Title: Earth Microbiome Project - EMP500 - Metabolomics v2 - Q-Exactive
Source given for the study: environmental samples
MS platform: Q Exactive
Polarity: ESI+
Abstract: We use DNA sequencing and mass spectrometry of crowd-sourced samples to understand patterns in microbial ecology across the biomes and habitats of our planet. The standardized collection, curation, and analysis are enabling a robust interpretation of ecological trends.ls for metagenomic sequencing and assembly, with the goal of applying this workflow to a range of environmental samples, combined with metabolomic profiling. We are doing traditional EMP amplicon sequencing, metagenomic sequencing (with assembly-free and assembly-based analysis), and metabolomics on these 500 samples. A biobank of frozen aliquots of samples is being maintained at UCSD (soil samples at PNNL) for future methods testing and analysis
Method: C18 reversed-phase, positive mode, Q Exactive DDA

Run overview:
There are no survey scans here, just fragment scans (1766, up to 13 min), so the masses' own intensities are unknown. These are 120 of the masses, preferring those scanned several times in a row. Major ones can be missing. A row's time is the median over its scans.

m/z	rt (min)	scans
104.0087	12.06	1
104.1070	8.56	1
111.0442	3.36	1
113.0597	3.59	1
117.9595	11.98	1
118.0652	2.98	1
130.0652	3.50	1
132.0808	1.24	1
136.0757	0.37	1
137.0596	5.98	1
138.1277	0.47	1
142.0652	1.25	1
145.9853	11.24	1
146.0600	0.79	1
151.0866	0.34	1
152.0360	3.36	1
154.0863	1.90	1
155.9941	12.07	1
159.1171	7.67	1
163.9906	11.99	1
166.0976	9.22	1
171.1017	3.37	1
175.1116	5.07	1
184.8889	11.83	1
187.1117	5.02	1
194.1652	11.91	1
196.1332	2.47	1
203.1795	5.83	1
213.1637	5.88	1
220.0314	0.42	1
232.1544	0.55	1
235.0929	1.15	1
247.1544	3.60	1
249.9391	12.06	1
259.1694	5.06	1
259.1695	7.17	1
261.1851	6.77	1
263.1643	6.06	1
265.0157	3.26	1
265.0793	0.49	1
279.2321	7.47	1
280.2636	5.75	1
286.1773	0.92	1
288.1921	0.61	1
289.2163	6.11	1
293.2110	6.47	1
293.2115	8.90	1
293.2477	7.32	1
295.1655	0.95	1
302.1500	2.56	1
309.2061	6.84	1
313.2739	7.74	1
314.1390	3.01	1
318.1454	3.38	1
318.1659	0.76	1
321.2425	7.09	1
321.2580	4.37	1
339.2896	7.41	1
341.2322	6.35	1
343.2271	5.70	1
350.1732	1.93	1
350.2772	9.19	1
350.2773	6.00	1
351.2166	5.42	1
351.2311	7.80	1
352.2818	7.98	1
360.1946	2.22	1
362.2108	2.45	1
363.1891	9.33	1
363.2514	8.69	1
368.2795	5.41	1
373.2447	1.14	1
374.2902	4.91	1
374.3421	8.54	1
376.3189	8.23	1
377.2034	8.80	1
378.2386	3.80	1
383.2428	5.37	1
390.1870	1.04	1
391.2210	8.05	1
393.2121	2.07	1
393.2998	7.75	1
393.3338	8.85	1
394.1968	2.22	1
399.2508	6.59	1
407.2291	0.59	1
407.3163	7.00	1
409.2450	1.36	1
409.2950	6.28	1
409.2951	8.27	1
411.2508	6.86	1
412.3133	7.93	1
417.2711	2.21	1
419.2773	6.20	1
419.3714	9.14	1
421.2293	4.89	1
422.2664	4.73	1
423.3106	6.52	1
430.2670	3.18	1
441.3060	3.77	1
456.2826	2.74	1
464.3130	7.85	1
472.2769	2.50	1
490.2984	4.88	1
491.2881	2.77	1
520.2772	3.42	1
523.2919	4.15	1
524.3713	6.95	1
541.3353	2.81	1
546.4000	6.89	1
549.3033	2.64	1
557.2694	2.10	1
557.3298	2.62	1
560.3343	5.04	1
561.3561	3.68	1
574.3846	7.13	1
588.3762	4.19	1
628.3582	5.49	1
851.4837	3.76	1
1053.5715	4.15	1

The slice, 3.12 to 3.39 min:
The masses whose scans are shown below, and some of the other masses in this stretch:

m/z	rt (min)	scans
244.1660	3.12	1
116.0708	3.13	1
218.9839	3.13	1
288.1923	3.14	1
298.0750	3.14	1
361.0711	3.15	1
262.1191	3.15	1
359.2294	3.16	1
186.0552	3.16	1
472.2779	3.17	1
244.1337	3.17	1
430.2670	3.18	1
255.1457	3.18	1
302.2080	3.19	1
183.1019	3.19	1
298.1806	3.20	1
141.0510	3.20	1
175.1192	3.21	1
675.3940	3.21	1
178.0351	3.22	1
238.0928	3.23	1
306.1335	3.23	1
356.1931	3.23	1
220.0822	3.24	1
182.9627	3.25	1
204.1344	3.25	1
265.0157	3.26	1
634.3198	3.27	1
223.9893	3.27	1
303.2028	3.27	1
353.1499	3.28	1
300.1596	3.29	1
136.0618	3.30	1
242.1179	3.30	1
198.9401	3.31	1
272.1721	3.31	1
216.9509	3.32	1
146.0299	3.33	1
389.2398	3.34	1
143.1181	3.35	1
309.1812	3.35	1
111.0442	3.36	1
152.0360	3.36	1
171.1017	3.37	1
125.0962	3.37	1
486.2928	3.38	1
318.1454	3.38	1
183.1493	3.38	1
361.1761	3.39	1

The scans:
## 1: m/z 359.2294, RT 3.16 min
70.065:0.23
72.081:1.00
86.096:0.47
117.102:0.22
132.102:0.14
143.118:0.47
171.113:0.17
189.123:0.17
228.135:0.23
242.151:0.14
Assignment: Tentatively Leu-Gln-Val, CC(C)CC(N)C(=O)NC(CCC(N)=O)C(=O)NC(C(=O)O)C(C)C or a related isomer (C16H30N4O5, [M+H]+).
Peaks: 70.065 = C4H8N+; 72.081 = C4H10N+; 86.096 = C5H12N+; 117.102 = C5H13N2O+; 132.102 = C6H14NO2+; 143.118 = C7H15N2O+; 171.113 = C8H15N2O2+; 189.123 = C8H17N2O3+; 228.135 = C10H18N3O3+; 242.151 = C11H20N3O3+

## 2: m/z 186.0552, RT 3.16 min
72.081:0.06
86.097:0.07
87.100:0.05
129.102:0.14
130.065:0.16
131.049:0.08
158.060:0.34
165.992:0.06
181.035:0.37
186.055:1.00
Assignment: C11H8NO2+; most likely C11H7NO2 as [M+H]+. No structure assigned.

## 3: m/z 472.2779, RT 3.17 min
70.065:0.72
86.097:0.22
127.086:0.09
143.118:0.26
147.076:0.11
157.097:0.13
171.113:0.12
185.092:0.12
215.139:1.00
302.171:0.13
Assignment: By mass alone: 171.113 C8H15N2O2+, 157.097 C7H13N2O2+, 147.076 C5H11N2O3+, 143.118 C7H15N2O+, 127.086 C6H11N2O+, 86.097 C5H12N+, 70.065 C4H8N+. Commonly read as 86.097 (leucine or isoleucine immonium), 70.065 (proline immonium), though other structures fit. Formula candidates: C24H39N3NaO5+ 0.18; C21H38N5O7+ 0.10. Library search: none.

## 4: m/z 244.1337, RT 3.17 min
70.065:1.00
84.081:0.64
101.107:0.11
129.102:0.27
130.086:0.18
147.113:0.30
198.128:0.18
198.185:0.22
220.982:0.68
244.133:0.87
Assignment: Composition C15H18NO2+; not identified further.
Peaks: 70.065 = C4H8N+; 84.081 = C5H10N+; 130.086 = C6H12NO2+; 198.128 = C14H16N+; 244.133 = precursor

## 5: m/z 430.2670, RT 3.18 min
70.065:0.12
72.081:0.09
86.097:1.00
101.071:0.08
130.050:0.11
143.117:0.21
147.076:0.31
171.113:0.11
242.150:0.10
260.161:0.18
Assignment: C19H36N5O6+; most likely C19H35N5O6 as [M+H]+. No structure assigned.
Peaks: 70.065 = C4H8N+; 72.081 = C4H10N+; 86.097 = C5H12N+; 101.071 = C4H9N2O+; 130.050 = C5H8NO3+; 143.117 = C7H15N2O+; 147.076 = C5H11N2O3+; 171.113 = C8H15N2O2+; 242.150 = C11H20N3O3+; 260.161 = C11H22N3O4+

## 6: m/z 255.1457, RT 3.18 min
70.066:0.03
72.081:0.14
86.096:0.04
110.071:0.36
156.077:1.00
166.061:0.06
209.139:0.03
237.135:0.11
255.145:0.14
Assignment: Likely valylhistidine, CC(C)C(N)C(=O)NC(Cc1cnc[nH]1)C(=O)O or a close isomer (C11H18N4O3, [M+H]+). Likely class: Carboxylic acids and derivatives.
Peaks: 72.081 = C4H10N+; 86.096 = C5H12N+; 110.071 = C5H8N3+; 156.077 = C6H10N3O2+; 166.061 = C7H8N3O2+; 237.135 = C11H17N4O2+; 255.145 = precursor

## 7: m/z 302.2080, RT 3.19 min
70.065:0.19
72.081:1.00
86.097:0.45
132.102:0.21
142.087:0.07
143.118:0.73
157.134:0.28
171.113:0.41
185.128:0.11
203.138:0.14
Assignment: C14H28N3O4+; most likely C14H27N3O4 as [M+H]+. No structure assigned.
Peaks: 70.065 = C4H8N+; 72.081 = C4H10N+; 86.097 = C5H12N+; 132.102 = C6H14NO2+; 142.087 = C7H12NO2+; 143.118 = C7H15N2O+; 157.134 = C8H17N2O+; 171.113 = C8H15N2O2+; 185.128 = C9H17N2O2+; 203.138 = C9H19N2O3+
Possible structures for C14H27N3O4 [M+H]+ (probability): Ala-Val-Ile, CCC(C)C(NC(=O)C(NC(=O)C(C)N)C(C)C)C(=O)O 17%; Ala-Val-Leu, CC(C)CC(NC(=O)C(NC(=O)C(C)N)C(C)C)C(=O)O 12%; something else 71%

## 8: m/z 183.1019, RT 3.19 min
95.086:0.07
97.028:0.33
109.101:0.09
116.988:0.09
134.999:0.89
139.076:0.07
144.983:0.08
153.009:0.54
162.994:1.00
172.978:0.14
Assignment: Composition C10H15O3+; not identified further. This scan alone may not settle the call. Some main peaks are unassigned, so the spectrum may be mixed.

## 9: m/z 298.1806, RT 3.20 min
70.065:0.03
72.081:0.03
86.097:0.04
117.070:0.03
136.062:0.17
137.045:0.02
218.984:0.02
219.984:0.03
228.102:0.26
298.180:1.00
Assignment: C19H24NO2+; most likely C19H23NO2 as [M+H]+. No structure assigned. This scan alone may not settle the call.
Peaks: 70.065 = C4H8N+; 72.081 = C4H10N+; 86.097 = C5H12N+; 117.070 = C9H9+; 228.102 = C14H14NO2+; 298.180 = precursor
Possible structures for C19H23NO2 [M+H]+ (probability): CCCCCn1c(-c2ccc(C)cc2C)ccc(C=O)c1=O 9%; CCCCCn1c(-c2cc(C)ccc2C)ccc(C=O)c1=O 5%; 6-(4-ethylphenyl)-2-oxo-1-pentylpyridine-3-carbaldehyde, CCCCCn1c(-c2ccc(CC)cc2)ccc(C=O)c1=O 3%; something else 83%

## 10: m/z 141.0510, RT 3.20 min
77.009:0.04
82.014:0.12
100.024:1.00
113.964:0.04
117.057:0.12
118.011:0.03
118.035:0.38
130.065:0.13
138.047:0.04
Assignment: Likely magnesium adduct ion: MgC4H9N2O2+.

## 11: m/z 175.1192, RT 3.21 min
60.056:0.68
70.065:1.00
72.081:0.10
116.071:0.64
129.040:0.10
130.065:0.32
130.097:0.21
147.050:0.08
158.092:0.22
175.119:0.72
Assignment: Formula C6H14N4O2, ion [M+H]+. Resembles Arginine (N=C(N)NCCCC(N)C(=O)O) but not peak for peak; possibly an isomer. Class: Organic acids and derivatives > Carboxylic acids and derivatives.
Peaks: 70.065 = C4H8N+; 72.081 = C4H10N+; 116.071 = C5H10NO2+; 130.097 = C5H12N3O+; 158.092 = C6H12N3O2+; 175.119 = precursor

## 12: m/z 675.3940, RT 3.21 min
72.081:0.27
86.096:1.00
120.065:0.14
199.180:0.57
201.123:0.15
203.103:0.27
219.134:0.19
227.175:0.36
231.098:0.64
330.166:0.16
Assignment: C30H55N6O11+; most likely C30H54N6O11 as [M+H]+. No structure assigned.
Peaks: 72.081 = C4H10N+; 86.096 = C5H12N+; 120.065 = C4H10NO3+; 199.180 = C11H23N2O+; 201.123 = C9H17N2O3+; 203.103 = C8H15N2O4+; 219.134 = C9H19N2O4+; 227.175 = C12H23N2O2+; 231.098 = C9H15N2O5+; 330.166 = C14H24N3O6+

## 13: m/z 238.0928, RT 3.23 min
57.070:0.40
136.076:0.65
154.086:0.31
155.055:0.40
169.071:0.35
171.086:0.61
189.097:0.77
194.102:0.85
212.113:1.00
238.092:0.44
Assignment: Losses from the precursor: CO2 to 194.102. No formula scored well. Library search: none.

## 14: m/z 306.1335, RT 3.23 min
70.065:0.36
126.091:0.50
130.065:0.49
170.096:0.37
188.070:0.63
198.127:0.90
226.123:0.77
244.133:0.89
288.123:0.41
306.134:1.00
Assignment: Composition C16H20NO5+; not identified further.
Peaks: 70.065 = C4H8N+; 126.091 = C7H12NO+; 130.065 = C9H8N+; 170.096 = C12H12N+; 188.070 = C11H10NO2+; 198.127 = C14H16N+; 226.123 = C15H16NO+; 244.133 = C15H18NO2+; 288.123 = C16H18NO4+; 306.134 = precursor

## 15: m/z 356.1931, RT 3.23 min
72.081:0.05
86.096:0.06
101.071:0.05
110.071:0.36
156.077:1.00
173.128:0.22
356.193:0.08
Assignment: C15H26N5O5+; most likely C15H25N5O5 as [M+H]+. No structure assigned. Likely class: Polypeptides.
Peaks: 72.081 = C4H10N+; 86.096 = C5H12N+; 101.071 = C4H9N2O+; 110.071 = C5H8N3+; 156.077 = C6H10N3O2+; 173.128 = C8H17N2O2+; 356.193 = precursor
Possible structures for C15H25N5O5 [M+H]+ (probability): CC(C)C(NC(=O)C(N)C(C)O)C(=O)NC(Cc1cnc[nH]1)C(=O)O 47%; something else 53%

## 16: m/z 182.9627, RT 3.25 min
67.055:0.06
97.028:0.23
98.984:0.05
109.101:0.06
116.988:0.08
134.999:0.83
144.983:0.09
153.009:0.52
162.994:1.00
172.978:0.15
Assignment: No formula scored well. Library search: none.

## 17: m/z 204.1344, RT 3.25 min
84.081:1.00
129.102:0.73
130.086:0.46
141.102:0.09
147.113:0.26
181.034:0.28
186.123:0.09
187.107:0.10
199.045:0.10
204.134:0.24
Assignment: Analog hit: N2-Formyl Lysine | NCCCCC(NC=O)C(=O)O | [M+H]+ | delta +29.0265 | +CH3N. That gives C8H17N3O3 ([M+H]+). The scaffold is a hypothesis.
Peaks: 84.081 = C5H10N+; 129.102 = C6H13N2O+; 130.086 = C6H12NO2+; 141.102 = C7H13N2O+; 147.113 = C6H15N2O2+; 186.123 = C8H16N3O2+; 187.107 = C8H15N2O3+; 204.134 = precursor

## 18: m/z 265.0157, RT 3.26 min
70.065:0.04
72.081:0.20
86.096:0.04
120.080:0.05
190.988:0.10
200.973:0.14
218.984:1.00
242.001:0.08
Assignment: Likely metal adduct ion.

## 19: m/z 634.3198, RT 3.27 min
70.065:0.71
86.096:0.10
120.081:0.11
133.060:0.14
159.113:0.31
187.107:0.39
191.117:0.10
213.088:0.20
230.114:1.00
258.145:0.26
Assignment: By mass alone: 159.113 C7H15N2O2+, 120.081 C8H10N+, 86.096 C5H12N+, 70.065 C4H8N+. Commonly read as 70.065 (proline immonium), though other structures fit. No formula scored well. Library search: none.

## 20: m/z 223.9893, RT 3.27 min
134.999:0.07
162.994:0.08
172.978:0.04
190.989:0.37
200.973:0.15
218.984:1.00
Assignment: Likely metal adduct ion.

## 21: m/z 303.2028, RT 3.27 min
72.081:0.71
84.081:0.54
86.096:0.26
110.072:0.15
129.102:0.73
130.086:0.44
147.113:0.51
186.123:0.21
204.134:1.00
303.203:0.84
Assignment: Tentatively valylglycyllysine, CC(C)C(N)C(=O)NCC(=O)NC(CCCCN)C(=O)O or a related isomer (C13H26N4O4, [M+H]+). Likely class: Polypeptides.
Peaks: 72.081 = C4H10N+; 84.081 = C5H10N+; 86.096 = C5H12N+; 110.072 = C5H8N3+; 129.102 = C6H13N2O+; 130.086 = C6H12NO2+; 147.113 = C6H15N2O2+; 186.123 = C8H16N3O2+; 204.134 = C8H18N3O3+; 303.203 = precursor

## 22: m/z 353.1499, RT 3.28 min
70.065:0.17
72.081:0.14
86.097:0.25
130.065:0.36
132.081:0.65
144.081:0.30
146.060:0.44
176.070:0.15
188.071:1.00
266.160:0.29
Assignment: Composition C20H21N2O4+; not identified further.
Peaks: 70.065 = C4H8N+; 72.081 = C4H10N+; 86.097 = C5H12N+; 130.065 = C9H8N+; 132.081 = C9H10N+; 144.081 = C10H10N+; 146.060 = C9H8NO+; 176.070 = C10H10NO2+; 188.071 = C11H10NO2+

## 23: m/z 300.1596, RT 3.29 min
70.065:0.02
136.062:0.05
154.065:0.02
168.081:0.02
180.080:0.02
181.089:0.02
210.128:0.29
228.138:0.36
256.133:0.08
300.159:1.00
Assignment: C18H22NO3+; most likely C18H21NO3 as [M+H]+. No structure assigned. Likely class: Quinolines and derivatives.
Peaks: 70.065 = C4H8N+; 154.065 = C11H8N+; 168.081 = C12H10N+; 180.080 = C13H10N+; 210.128 = C15H16N+; 228.138 = C15H18NO+; 256.133 = C16H18NO2+; 300.159 = precursor

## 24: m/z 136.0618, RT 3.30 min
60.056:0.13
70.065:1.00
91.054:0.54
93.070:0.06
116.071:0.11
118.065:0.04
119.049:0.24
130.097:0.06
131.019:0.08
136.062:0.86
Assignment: Ion formula probably C5H6N5+. The call may need more than this one scan. Some main peaks are unassigned, so the spectrum may be mixed.

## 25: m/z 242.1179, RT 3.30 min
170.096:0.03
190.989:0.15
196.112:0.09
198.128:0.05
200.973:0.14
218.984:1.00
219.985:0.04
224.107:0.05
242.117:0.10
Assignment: Composition C15H16NO2+; not identified further. This scan alone may not settle the call. Some main peaks are unassigned, so the spectrum may be mixed.

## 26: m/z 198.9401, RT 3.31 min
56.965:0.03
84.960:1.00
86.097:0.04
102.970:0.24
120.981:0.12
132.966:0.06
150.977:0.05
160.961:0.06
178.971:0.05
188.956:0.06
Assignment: Likely inorganic or metal-containing ion.

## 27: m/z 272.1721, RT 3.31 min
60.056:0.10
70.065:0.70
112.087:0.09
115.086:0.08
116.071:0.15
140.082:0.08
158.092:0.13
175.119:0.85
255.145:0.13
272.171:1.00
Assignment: C11H21N5O3, [M+H]+: Prolylarginine or an isomer (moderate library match). N=C(N)NCCCC(NC(=O)C1CCCN1)C(=O)O.
Peaks: 70.065 = C4H8N+; 112.087 = C5H10N3+; 115.086 = C5H11N2O+; 116.071 = C5H10NO2+; 140.082 = C6H10N3O+; 158.092 = C6H12N3O2+; 175.119 = C6H15N4O2+; 255.145 = C11H19N4O3+; 272.171 = precursor

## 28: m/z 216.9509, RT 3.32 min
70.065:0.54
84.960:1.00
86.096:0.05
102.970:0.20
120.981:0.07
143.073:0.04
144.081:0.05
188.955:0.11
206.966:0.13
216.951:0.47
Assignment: Likely inorganic or metal-containing ion.

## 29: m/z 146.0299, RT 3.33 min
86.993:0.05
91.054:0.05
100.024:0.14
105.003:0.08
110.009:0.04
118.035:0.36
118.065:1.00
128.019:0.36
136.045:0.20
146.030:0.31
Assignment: Losses from the precursor: H2O to 128.019, CO to 118.035, CH2O2 to 100.024. No formula scored well. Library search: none.

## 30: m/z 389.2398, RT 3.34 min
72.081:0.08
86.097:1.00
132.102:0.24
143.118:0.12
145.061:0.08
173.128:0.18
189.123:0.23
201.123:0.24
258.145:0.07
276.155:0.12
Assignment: C17H33N4O6+; most likely C17H32N4O6 as [M+H]+. No structure assigned.
Peaks: 72.081 = C4H10N+; 86.097 = C5H12N+; 132.102 = C6H14NO2+; 143.118 = C7H15N2O+; 145.061 = C5H9N2O3+; 173.128 = C8H17N2O2+; 189.123 = C8H17N2O3+; 201.123 = C9H17N2O3+; 258.145 = C11H20N3O4+; 276.155 = C11H22N3O5+

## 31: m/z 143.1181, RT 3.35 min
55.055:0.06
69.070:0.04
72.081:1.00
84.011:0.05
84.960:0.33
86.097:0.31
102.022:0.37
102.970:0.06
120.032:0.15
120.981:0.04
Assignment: C7H15N2O+; most likely C7H14N2O as [M+H]+. No structure assigned.
Peaks: 55.055 = C4H7+; 69.070 = C5H9+; 72.081 = C4H10N+; 86.097 = C5H12N+

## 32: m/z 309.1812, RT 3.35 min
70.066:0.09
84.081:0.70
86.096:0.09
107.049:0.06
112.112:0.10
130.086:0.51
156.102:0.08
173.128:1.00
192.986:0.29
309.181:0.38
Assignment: Ion formula probably C16H25N2O4+.
Peaks: 70.066 = C4H8N+; 84.081 = C5H10N+; 86.096 = C5H12N+; 107.049 = C7H7O+; 112.112 = C7H14N+; 130.086 = C6H12NO2+; 156.102 = C8H14NO2+; 173.128 = C8H17N2O2+; 309.181 = precursor

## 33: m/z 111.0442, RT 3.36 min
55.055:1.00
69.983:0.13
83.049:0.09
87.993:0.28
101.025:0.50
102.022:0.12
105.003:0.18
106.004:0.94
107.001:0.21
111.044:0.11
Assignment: Composition C6H7O2+; not identified further. Some main peaks are unassigned, so the spectrum may be mixed.

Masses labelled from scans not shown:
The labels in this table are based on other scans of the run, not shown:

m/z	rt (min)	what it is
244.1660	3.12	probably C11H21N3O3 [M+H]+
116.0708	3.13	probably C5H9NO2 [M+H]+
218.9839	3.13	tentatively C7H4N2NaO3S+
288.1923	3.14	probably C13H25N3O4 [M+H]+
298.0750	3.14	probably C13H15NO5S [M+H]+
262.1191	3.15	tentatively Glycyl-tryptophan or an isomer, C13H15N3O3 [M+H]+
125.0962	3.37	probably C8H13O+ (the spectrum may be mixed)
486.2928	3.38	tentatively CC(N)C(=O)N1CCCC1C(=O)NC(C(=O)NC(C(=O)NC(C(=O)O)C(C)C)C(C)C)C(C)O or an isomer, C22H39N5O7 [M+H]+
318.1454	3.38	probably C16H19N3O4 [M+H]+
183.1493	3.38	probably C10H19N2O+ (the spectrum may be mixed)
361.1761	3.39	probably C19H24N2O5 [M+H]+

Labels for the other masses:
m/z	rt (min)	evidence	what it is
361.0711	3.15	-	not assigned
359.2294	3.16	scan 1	tentatively Leu-Gln-Val or an isomer, C16H30N4O5 [M+H]+
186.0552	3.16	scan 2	probably C11H7NO2 [M+H]+
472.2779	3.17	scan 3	not assigned
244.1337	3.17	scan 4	C15H18NO2+
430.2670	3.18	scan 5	probably C19H35N5O6 [M+H]+
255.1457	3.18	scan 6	likely valylhistidine or an isomer, C11H18N4O3 [M+H]+
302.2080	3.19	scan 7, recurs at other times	probably C14H27N3O4 [M+H]+ (perhaps background, or a peak's tail)
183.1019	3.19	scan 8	probably C10H15O3+ (the spectrum may be mixed)
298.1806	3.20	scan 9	probably C19H23NO2 [M+H]+
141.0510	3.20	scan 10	probably a magnesium adduct ion
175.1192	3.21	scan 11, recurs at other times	tentatively Arginine or an isomer, C6H14N4O2 [M+H]+ (perhaps background, or a peak's tail)
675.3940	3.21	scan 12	probably C30H54N6O11 [M+H]+
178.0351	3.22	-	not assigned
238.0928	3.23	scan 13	not assigned
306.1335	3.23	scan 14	C16H20NO5+
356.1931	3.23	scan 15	probably C15H25N5O5 [M+H]+
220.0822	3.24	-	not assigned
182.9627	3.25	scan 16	not assigned
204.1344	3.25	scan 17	probably C8H17N3O3 [M+H]+
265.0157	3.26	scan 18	probably a metal adduct ion
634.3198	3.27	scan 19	not assigned
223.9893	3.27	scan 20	probably a metal adduct ion
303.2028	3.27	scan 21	tentatively valylglycyllysine or an isomer, C13H26N4O4 [M+H]+
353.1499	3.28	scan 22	C20H21N2O4+
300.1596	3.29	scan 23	probably C18H21NO3 [M+H]+
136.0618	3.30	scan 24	tentatively C5H6N5+ (the spectrum may be mixed)
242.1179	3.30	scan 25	probably C15H16NO2+ (the spectrum may be mixed)
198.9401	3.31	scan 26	probably an inorganic or metal-containing ion
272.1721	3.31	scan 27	tentatively Prolylarginine or an isomer, C11H21N5O3 [M+H]+
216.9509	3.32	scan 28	probably an inorganic or metal-containing ion
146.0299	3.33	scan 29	not assigned
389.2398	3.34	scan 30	probably C17H32N4O6 [M+H]+
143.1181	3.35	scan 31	probably C7H14N2O [M+H]+
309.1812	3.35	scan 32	tentatively C16H25N2O4+
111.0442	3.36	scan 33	probably C6H7O2+ (the spectrum may be mixed)
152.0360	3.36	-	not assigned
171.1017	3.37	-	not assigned